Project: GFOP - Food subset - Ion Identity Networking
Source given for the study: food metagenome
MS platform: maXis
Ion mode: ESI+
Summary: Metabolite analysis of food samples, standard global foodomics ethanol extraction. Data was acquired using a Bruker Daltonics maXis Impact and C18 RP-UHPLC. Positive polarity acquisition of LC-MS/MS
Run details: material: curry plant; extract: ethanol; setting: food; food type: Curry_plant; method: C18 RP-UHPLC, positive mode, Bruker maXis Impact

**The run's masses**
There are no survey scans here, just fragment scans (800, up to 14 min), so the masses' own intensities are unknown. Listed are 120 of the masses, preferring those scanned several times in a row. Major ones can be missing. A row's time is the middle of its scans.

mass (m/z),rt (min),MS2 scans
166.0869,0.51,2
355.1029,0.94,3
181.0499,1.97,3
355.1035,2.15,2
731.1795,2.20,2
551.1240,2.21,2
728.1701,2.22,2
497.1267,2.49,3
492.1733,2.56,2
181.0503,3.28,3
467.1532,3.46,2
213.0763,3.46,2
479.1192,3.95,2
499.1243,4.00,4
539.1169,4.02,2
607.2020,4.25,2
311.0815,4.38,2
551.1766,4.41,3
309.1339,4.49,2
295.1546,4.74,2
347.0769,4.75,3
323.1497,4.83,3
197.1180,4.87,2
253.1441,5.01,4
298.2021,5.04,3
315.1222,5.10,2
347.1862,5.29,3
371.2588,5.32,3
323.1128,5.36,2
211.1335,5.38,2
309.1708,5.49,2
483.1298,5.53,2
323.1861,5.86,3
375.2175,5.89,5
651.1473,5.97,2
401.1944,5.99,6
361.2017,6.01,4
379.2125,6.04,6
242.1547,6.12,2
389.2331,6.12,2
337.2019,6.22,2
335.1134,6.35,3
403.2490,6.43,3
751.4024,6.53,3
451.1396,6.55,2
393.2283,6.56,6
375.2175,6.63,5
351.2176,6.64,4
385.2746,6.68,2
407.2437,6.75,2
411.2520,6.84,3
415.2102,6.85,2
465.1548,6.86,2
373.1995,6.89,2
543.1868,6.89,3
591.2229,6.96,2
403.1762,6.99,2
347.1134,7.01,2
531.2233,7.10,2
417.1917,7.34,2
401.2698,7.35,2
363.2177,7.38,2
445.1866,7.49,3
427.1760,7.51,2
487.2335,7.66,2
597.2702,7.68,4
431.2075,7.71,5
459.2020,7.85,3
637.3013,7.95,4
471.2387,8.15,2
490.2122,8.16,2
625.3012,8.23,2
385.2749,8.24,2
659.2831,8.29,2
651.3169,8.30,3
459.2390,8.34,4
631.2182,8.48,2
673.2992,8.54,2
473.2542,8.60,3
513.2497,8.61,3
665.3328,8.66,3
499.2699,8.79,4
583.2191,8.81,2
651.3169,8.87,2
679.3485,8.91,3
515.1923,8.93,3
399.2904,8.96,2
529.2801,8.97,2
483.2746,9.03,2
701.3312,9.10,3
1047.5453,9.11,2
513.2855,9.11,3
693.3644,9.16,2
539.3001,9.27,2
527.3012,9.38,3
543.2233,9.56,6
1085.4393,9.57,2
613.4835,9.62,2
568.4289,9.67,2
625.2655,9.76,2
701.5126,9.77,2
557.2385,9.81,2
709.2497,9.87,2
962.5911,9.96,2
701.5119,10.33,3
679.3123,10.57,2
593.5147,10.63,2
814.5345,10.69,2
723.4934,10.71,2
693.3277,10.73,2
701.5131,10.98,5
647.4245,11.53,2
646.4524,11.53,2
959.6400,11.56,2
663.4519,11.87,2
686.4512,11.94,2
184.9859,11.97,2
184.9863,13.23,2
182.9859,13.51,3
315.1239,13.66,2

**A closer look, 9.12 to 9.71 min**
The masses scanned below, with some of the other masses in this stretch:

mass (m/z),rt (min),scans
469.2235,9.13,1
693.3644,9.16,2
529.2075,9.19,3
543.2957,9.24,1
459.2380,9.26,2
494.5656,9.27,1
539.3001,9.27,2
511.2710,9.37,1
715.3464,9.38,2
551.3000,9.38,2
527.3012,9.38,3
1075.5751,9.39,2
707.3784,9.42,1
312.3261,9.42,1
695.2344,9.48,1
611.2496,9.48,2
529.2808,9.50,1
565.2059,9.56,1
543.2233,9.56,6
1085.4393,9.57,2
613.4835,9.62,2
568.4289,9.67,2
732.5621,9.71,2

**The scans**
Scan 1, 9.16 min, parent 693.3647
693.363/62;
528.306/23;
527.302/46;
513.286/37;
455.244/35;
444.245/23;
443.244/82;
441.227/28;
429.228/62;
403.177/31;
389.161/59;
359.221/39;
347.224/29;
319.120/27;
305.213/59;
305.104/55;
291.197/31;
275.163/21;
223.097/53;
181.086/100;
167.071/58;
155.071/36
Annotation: Formula candidates: C40H53O10+, score 0.58. The first would be C40H52O10 as [M+H]+. If C40H53O10+: fragments: 527.302 C31H43O7+, 513.286 C30H41O7+, 455.244 C27H35O6+, 443.244 C26H35O6+, 441.227 C26H33O6+, 429.228 C25H33O6+, 403.177 C22H27O7+, 389.161 C21H25O7+, 359.221 C22H31O4+, 347.224 C21H31O4+, 319.120 C17H19O6+, 305.213 C19H29O3+, 305.104 C16H17O6+, 291.197 C18H27O3+, 275.163 C17H23O3+, 223.097 C12H15O4+, 181.086 C10H13O3+. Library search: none.

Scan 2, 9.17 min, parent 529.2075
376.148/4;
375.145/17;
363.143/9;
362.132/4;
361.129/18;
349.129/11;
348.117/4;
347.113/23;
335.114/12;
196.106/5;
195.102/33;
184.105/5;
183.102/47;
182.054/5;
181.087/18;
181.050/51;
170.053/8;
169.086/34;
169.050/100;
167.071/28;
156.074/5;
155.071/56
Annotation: Likely formula C28H32O10 ([M+H]+, ion C28H33O10+). (p = 0.98).
Peaks: 169.050 C8H9O4+; 169.086 C9H13O3+; 181.050 C9H9O4+; 181.087 C10H13O3+; 183.102 C10H15O3+; 195.102 C11H15O3+; 335.114 C17H19O7+; 347.113 C18H19O7+; 349.129 C18H21O7+; 361.129 C19H21O7+; 363.143 C19H23O7+; 375.145 C20H23O7+

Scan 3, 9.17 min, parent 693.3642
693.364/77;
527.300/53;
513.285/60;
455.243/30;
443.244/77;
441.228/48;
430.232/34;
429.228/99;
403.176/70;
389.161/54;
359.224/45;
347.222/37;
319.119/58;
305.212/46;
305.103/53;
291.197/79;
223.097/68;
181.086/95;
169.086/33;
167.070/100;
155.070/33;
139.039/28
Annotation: Formula candidates: C40H53O10+, score 0.58. The first would be C40H52O10 as [M+H]+. If C40H53O10+: assigned product ions: 527.300 C31H43O7+, 513.285 C30H41O7+, 455.243 C27H35O6+, 443.244 C26H35O6+, 441.228 C26H33O6+, 429.228 C25H33O6+, 403.176 C22H27O7+, 389.161 C21H25O7+, 359.224 C22H31O4+, 347.222 C21H31O4+, 319.119 C17H19O6+, 305.212 C19H29O3+, 305.103 C16H17O6+, 291.197 C18H27O3+, 223.097 C12H15O4+, 181.086 C10H13O3+, 169.086 C9H13O3+, 139.039 C7H7O3+. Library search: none.

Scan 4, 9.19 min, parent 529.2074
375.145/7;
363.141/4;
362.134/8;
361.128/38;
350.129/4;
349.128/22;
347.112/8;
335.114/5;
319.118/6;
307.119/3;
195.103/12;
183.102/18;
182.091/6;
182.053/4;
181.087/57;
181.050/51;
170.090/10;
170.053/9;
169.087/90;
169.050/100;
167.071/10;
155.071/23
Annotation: Likely formula C28H32O10 ([M+H]+, ion C28H33O10+). (p = 0.98).
Peaks: 169.050 C8H9O4+; 169.087 C9H13O3+; 181.050 C9H9O4+; 181.087 C10H13O3+; 183.102 C10H15O3+; 195.103 C11H15O3+; 319.118 C17H19O6+; 335.114 C17H19O7+; 347.112 C18H19O7+; 349.128 C18H21O7+; 361.128 C19H21O7+; 363.141 C26H19O2+; 375.145 C20H23O7+

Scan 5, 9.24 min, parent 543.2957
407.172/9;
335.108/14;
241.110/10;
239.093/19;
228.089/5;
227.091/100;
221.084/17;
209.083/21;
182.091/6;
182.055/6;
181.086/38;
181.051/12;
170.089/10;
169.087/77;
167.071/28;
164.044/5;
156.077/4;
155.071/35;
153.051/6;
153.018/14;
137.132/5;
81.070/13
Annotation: Fragments with one fitting formula: 81.070 C6H9+. Formula: undetermined. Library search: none.

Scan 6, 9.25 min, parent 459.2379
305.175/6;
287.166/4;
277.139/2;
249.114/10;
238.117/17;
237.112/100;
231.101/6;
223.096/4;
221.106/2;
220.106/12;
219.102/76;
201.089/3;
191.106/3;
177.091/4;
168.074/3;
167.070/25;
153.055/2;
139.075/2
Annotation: Likely formula C26H34O7 ([M+H]+, ion C26H35O7+). (p = 0.82).
Peaks: 219.102 C13H15O3+; 231.101 C14H15O3+; 237.112 C13H17O4+; 249.114 C14H17O4+; 287.166 C18H23O3+; 305.175 C18H25O4+

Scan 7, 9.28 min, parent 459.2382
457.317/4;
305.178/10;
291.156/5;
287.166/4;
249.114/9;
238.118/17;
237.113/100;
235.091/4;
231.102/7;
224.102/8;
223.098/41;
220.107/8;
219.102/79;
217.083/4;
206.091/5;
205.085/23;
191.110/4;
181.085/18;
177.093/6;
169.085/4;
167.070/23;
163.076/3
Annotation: Likely formula C26H34O7 ([M+H]+, ion C26H35O7+). (p = 0.82).
Peaks: 205.085 C12H13O3+; 219.102 C13H15O3+; 223.098 C12H15O4+; 231.102 C14H15O3+; 237.113 C13H17O4+; 287.166 C18H23O3+

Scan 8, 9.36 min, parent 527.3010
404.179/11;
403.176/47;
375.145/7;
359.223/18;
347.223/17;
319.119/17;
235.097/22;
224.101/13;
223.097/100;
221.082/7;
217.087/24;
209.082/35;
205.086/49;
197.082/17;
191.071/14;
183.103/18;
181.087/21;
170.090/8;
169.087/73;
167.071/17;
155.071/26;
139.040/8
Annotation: Likely formula C31H42O7 ([M+H]+, ion C31H43O7+). (p = 0.99).
Peaks: 139.040 C7H7O3+; 169.087 C9H13O3+; 181.087 C10H13O3+; 183.103 C10H15O3+; 191.071 C11H11O3+; 197.082 C10H13O4+; 205.086 C12H13O3+; 209.082 C11H13O4+; 217.087 C13H13O3+; 221.082 C12H13O4+; 223.097 C12H15O4+; 235.097 C13H15O4+; 319.119 C17H19O6+; 347.223 C21H31O4+; 359.223 C22H31O4+; 375.145 C20H23O7+; 403.176 C22H27O7+

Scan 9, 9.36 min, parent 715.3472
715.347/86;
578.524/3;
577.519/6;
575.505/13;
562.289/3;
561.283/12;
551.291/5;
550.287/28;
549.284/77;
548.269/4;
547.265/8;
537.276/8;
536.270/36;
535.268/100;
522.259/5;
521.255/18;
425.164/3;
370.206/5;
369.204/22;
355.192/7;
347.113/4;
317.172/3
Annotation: Tentative composition C40H52NaO10+. (p = 0.51).
Peaks: 355.192 C22H27O4+; 369.204 C21H30NaO4+; 547.265 C31H40NaO7+; 715.347 C40H52NaO10+ precursor

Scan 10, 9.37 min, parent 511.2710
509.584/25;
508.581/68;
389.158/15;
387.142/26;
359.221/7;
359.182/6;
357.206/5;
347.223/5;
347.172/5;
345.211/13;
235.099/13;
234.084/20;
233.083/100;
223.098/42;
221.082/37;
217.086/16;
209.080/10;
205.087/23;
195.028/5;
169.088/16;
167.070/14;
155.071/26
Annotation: Tentative composition C30H39O7+. (p = 0.79).
Peaks: 205.087 C12H13O3+; 209.080 C11H13O4+; 217.086 C13H13O3+; 221.082 C12H13O4+; 223.098 C12H15O4+; 233.083 C13H13O4+; 347.223 C21H31O4+; 357.206 C22H29O4+; 359.221 C22H31O4+; 389.158 C21H25O7+

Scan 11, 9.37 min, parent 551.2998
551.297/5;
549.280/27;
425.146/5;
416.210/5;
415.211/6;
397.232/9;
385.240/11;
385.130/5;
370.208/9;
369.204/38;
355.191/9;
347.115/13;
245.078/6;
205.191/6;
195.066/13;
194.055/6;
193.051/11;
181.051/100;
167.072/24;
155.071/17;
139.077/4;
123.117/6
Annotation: Tentative composition C33H43O7+. (p = 0.51).
Peaks: 123.117 C9H15+; 181.051 C9H9O4+; 193.051 C10H9O4+; 195.066 C10H11O4+; 347.115 C18H19O7+; 355.191 C22H27O4+; 385.130 C21H21O7+; 385.240 C24H33O4+; 415.211 C24H31O6+; 551.297 C33H43O7+ precursor

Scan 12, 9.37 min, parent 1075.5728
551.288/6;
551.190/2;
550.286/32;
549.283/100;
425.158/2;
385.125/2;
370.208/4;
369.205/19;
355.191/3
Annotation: Elutes with scan 8, and together they fit one molecule, C31H42O7, as [M+H]+ there and [2M+Na]+ here. That would make the ion C62H84NaO14+.

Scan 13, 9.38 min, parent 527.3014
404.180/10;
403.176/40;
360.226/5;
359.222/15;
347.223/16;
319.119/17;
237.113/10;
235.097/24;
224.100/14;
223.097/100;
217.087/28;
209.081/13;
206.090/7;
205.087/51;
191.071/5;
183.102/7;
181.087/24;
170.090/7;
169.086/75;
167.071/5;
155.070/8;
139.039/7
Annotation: Likely formula C31H42O7 ([M+H]+, ion C31H43O7+). (p = 0.99).
Peaks: 139.039 C7H7O3+; 169.086 C9H13O3+; 181.087 C10H13O3+; 183.102 C10H15O3+; 191.071 C11H11O3+; 205.087 C12H13O3+; 209.081 C11H13O4+; 217.087 C13H13O3+; 223.097 C12H15O4+; 235.097 C13H15O4+; 237.113 C13H17O4+; 319.119 C17H19O6+; 347.223 C21H31O4+; 359.222 C22H31O4+; 403.176 C22H27O7+

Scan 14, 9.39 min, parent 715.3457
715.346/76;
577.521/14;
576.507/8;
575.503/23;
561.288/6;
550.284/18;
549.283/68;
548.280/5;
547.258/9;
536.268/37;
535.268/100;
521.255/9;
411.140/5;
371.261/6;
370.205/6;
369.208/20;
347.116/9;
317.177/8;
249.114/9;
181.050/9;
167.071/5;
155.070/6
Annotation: Tentative composition C40H52NaO10+. (p = 0.51).
Peaks: 181.050 C9H9O4+; 317.177 C19H25O4+; 369.208 C23H29O4+; 371.261 C24H35O3+; 411.140 C21H24NaO7+; 547.258 C29H39O10+; 561.288 C34H41O7+; 715.346 C40H52NaO10+ precursor

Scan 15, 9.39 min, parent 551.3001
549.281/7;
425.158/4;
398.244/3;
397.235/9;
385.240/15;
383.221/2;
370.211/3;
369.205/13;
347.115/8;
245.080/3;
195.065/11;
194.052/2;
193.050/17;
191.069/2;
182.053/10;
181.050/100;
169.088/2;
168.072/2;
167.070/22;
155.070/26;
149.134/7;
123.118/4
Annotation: Tentative composition C33H43O7+. (p = 0.51).
Peaks: 149.134 C11H17+; 181.050 C9H9O4+; 193.050 C10H9O4+; 195.065 C10H11O4+; 347.115 C18H19O7+; 369.205 C23H29O4+; 385.240 C24H33O4+

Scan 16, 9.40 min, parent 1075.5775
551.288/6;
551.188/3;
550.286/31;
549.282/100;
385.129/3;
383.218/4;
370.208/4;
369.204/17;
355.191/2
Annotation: Elutes with scan 8, and the two masses fit one molecule, C31H42O7, as [M+H]+ there and [2M+Na]+ here. So this ion is probably C62H84NaO14+.

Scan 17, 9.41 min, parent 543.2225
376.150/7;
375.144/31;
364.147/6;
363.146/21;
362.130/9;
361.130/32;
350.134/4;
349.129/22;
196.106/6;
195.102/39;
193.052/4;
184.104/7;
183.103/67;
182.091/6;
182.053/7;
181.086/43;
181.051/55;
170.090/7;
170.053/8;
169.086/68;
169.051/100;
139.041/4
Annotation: Likely formula C29H34O10 ([M+H]+, ion C29H35O10+). This scan alone may not settle the call. (p = 0.86).
Possible structures for C29H34O10 [M+H]+ (probability): Italidipyrone, CCc1oc(=O)c(Cc2c(O)c(Cc3c(O)c(C)c(CC)oc3=O)c(O)c(C(=O)C(C)CC)c2O)c(O)c1C, p=0.39; something else, p=0.61
Peaks: 169.051 C8H9O4+; 169.086 C9H13O3+; 181.051 C9H9O4+; 181.086 C10H13O3+; 183.103 C10H15O3+; 195.102 C11H15O3+; 349.129 C18H21O7+; 361.130 C19H21O7+; 363.146 C19H23O7+; 375.144 C20H23O7+

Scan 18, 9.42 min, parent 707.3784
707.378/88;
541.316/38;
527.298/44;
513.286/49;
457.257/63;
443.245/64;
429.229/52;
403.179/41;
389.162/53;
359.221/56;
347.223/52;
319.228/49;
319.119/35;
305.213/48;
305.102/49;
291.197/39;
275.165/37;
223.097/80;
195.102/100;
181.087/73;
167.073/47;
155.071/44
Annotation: Formula: undetermined. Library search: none.

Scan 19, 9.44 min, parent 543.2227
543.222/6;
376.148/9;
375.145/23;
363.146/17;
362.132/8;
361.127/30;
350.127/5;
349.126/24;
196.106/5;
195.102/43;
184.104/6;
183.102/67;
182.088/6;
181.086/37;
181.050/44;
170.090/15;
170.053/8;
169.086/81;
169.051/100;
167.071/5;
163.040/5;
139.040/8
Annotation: Likely formula C29H34O10 ([M+H]+, ion C29H35O10+). This scan alone may not settle the call. (p = 0.86).
Possible structures for C29H34O10 [M+H]+ (probability): Italidipyrone, CCc1oc(=O)c(Cc2c(O)c(Cc3c(O)c(C)c(CC)oc3=O)c(O)c(C(=O)C(C)CC)c2O)c(O)c1C, p=0.39; something else, p=0.61
Peaks: 139.040 C7H7O3+; 163.040 C9H7O3+; 169.051 C8H9O4+; 169.086 C9H13O3+; 181.050 C9H9O4+; 181.086 C10H13O3+; 183.102 C10H15O3+; 195.102 C11H15O3+; 361.127 C19H21O7+; 363.146 C19H23O7+; 375.145 C20H23O7+; 543.222 C29H35O10+ precursor

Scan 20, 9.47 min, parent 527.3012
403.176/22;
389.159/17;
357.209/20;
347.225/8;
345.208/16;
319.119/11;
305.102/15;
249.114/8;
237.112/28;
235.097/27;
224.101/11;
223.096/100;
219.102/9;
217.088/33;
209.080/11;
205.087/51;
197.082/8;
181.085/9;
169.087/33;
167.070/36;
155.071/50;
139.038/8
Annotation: Likely formula C31H42O7 ([M+H]+, ion C31H43O7+). (p = 0.96). Likely class: Prenol lipids.
Peaks: 169.087 C9H13O3+; 197.082 C10H13O4+; 205.087 C12H13O3+; 209.080 C11H13O4+; 217.088 C13H13O3+; 219.102 C13H15O3+; 223.096 C12H15O4+; 235.097 C13H15O4+; 237.112 C13H17O4+; 249.114 C14H17O4+; 305.102 C16H17O6+; 319.119 C17H19O6+; 345.208 C21H29O4+; 357.209 C22H29O4+; 389.159 C21H25O7+; 403.176 C22H27O7+

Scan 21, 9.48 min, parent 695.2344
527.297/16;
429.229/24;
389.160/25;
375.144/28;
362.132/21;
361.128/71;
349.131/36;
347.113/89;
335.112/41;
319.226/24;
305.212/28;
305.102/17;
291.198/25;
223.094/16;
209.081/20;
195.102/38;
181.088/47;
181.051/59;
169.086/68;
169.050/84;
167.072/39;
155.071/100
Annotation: Formula: undetermined. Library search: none.

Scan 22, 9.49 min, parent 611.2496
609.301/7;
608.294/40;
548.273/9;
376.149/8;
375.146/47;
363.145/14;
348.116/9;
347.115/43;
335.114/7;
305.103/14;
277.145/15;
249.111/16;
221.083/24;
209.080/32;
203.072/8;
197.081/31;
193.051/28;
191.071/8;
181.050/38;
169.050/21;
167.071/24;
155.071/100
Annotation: Likely formula C33H38O11 ([M+H]+, ion C33H39O11+). (p = 0.96).
Peaks: 169.050 C8H9O4+; 181.050 C9H9O4+; 191.071 C11H11O3+; 193.051 C10H9O4+; 197.081 C10H13O4+; 209.080 C11H13O4+; 221.083 C12H13O4+; 249.111 C14H17O4+; 277.145 C16H21O4+; 305.103 C16H17O6+; 335.114 C17H19O7+; 347.115 C18H19O7+; 363.145 C19H23O7+; 375.146 C20H23O7+

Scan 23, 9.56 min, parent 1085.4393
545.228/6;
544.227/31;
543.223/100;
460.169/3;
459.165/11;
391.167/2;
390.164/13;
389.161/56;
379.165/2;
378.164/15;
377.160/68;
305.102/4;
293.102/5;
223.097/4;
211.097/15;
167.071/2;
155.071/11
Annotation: Appears at about the same time as scan 17, and together they fit one molecule, C29H34O10, as [M+H]+ there and [2M+H]+ here. The ion is then C58H69O20+.
Peaks: 211.097 C11H15O4+; 293.102 C15H17O6+; 305.102 C16H17O6+; 377.160 C20H25O7+; 389.161 C21H25O7+; 459.165 C24H27O9+

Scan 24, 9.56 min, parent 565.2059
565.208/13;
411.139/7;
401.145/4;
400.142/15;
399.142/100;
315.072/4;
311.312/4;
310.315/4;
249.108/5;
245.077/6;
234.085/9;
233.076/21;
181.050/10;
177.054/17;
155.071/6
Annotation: Comes out with scan 17, and together they fit one molecule, C29H34O10, as [M+H]+ there and [M+Na]+ here. The ion is then C29H34NaO10+.
Peaks: 177.054 C10H9O3+; 181.050 C9H9O4+; 399.142 C20H24NaO7+; 565.208 C29H34NaO10+ precursor

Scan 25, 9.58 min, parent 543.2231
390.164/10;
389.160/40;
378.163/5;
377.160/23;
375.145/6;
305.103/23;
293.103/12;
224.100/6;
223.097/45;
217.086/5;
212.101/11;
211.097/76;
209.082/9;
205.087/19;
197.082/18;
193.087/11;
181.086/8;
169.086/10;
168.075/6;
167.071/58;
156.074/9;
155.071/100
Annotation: Likely formula C29H34O10 ([M+H]+, ion C29H35O10+). (p = 0.97).
Possible structures for C29H34O10 [M+H]+ (probability): Italidipyrone, CCc1oc(=O)c(Cc2c(O)c(Cc3c(O)c(C)c(CC)oc3=O)c(O)c(C(=O)C(C)CC)c2O)c(O)c1C, p=0.49; something else, p=0.51
Peaks: 169.086 C9H13O3+; 181.086 C10H13O3+; 193.087 C11H13O3+; 197.082 C10H13O4+; 205.087 C12H13O3+; 209.082 C11H13O4+; 211.097 C11H15O4+; 217.086 C13H13O3+; 223.097 C12H15O4+; 293.103 C15H17O6+; 305.103 C16H17O6+; 375.145 C20H23O7+; 377.160 C20H25O7+; 389.160 C21H25O7+

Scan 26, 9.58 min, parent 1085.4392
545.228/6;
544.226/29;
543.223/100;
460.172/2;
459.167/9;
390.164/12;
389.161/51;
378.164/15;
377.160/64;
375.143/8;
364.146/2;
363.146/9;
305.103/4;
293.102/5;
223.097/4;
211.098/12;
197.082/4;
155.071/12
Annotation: Elutes with scan 17, and the two masses fit one molecule, C29H34O10, as [M+H]+ there and [2M+H]+ here. That would make the ion C58H69O20+.

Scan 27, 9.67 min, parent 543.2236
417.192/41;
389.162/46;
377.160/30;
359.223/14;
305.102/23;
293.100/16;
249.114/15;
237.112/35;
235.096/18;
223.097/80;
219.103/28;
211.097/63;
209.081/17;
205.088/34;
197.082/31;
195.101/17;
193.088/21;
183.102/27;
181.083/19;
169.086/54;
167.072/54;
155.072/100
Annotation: Likely formula C29H34O10 ([M+H]+, ion C29H35O10+). (p = 0.95).
Possible structures for C29H34O10 [M+H]+ (probability): Italidipyrone, CCc1oc(=O)c(Cc2c(O)c(Cc3c(O)c(C)c(CC)oc3=O)c(O)c(C(=O)C(C)CC)c2O)c(O)c1C, p=0.49; something else, p=0.51
Peaks: 169.086 C9H13O3+; 183.102 C10H15O3+; 195.101 C11H15O3+; 197.082 C10H13O4+; 209.081 C11H13O4+; 211.097 C11H15O4+; 219.103 C13H15O3+; 223.097 C12H15O4+; 235.096 C13H15O4+; 237.112 C13H17O4+; 249.114 C14H17O4+; 305.102 C16H17O6+; 359.223 C22H31O4+; 377.160 C20H25O7+; 389.162 C21H25O7+; 417.192 C23H29O7+

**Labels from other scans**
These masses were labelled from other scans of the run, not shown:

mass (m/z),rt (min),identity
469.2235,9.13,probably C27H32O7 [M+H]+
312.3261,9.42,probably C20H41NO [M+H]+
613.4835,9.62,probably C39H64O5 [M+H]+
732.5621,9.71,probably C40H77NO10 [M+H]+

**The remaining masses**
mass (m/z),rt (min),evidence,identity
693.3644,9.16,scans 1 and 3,unlabelled
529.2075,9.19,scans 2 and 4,probably C28H32O10 [M+H]+
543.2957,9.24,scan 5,unlabelled
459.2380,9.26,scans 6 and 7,probably C26H34O7 [M+H]+
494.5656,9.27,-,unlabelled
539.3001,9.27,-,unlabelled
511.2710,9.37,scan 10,tentatively C30H39O7+
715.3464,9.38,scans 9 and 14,tentatively C40H52NaO10+
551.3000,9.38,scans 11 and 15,tentatively C33H43O7+
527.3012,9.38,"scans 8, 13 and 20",probably C31H42O7 [M+H]+
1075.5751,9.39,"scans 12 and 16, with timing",probably [2M+Na]+ of the molecule that gives 527.3012 (C31H42O7)
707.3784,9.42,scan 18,unlabelled
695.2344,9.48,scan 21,unlabelled
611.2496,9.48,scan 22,probably C33H38O11 [M+H]+
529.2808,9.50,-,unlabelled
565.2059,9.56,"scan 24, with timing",probably [M+Na]+ of the molecule that gives 543.2233 (C29H34O10)
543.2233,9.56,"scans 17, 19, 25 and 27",probably C29H34O10 [M+H]+
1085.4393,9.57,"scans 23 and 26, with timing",probably [2M+H]+ of the molecule that gives 543.2233 (C29H34O10)
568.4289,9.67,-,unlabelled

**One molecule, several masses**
- At 9.38 min, 2 masses probably come from one molecule, C31H42O7: 527.3012 [M+H]+ and 1075.5751 [2M+Na]+.
- At 9.56 min, 3 masses probably come from one molecule, C29H34O10: 543.2233 [M+H]+, 565.2059 [M+Na]+ and 1085.4393 [2M+H]+.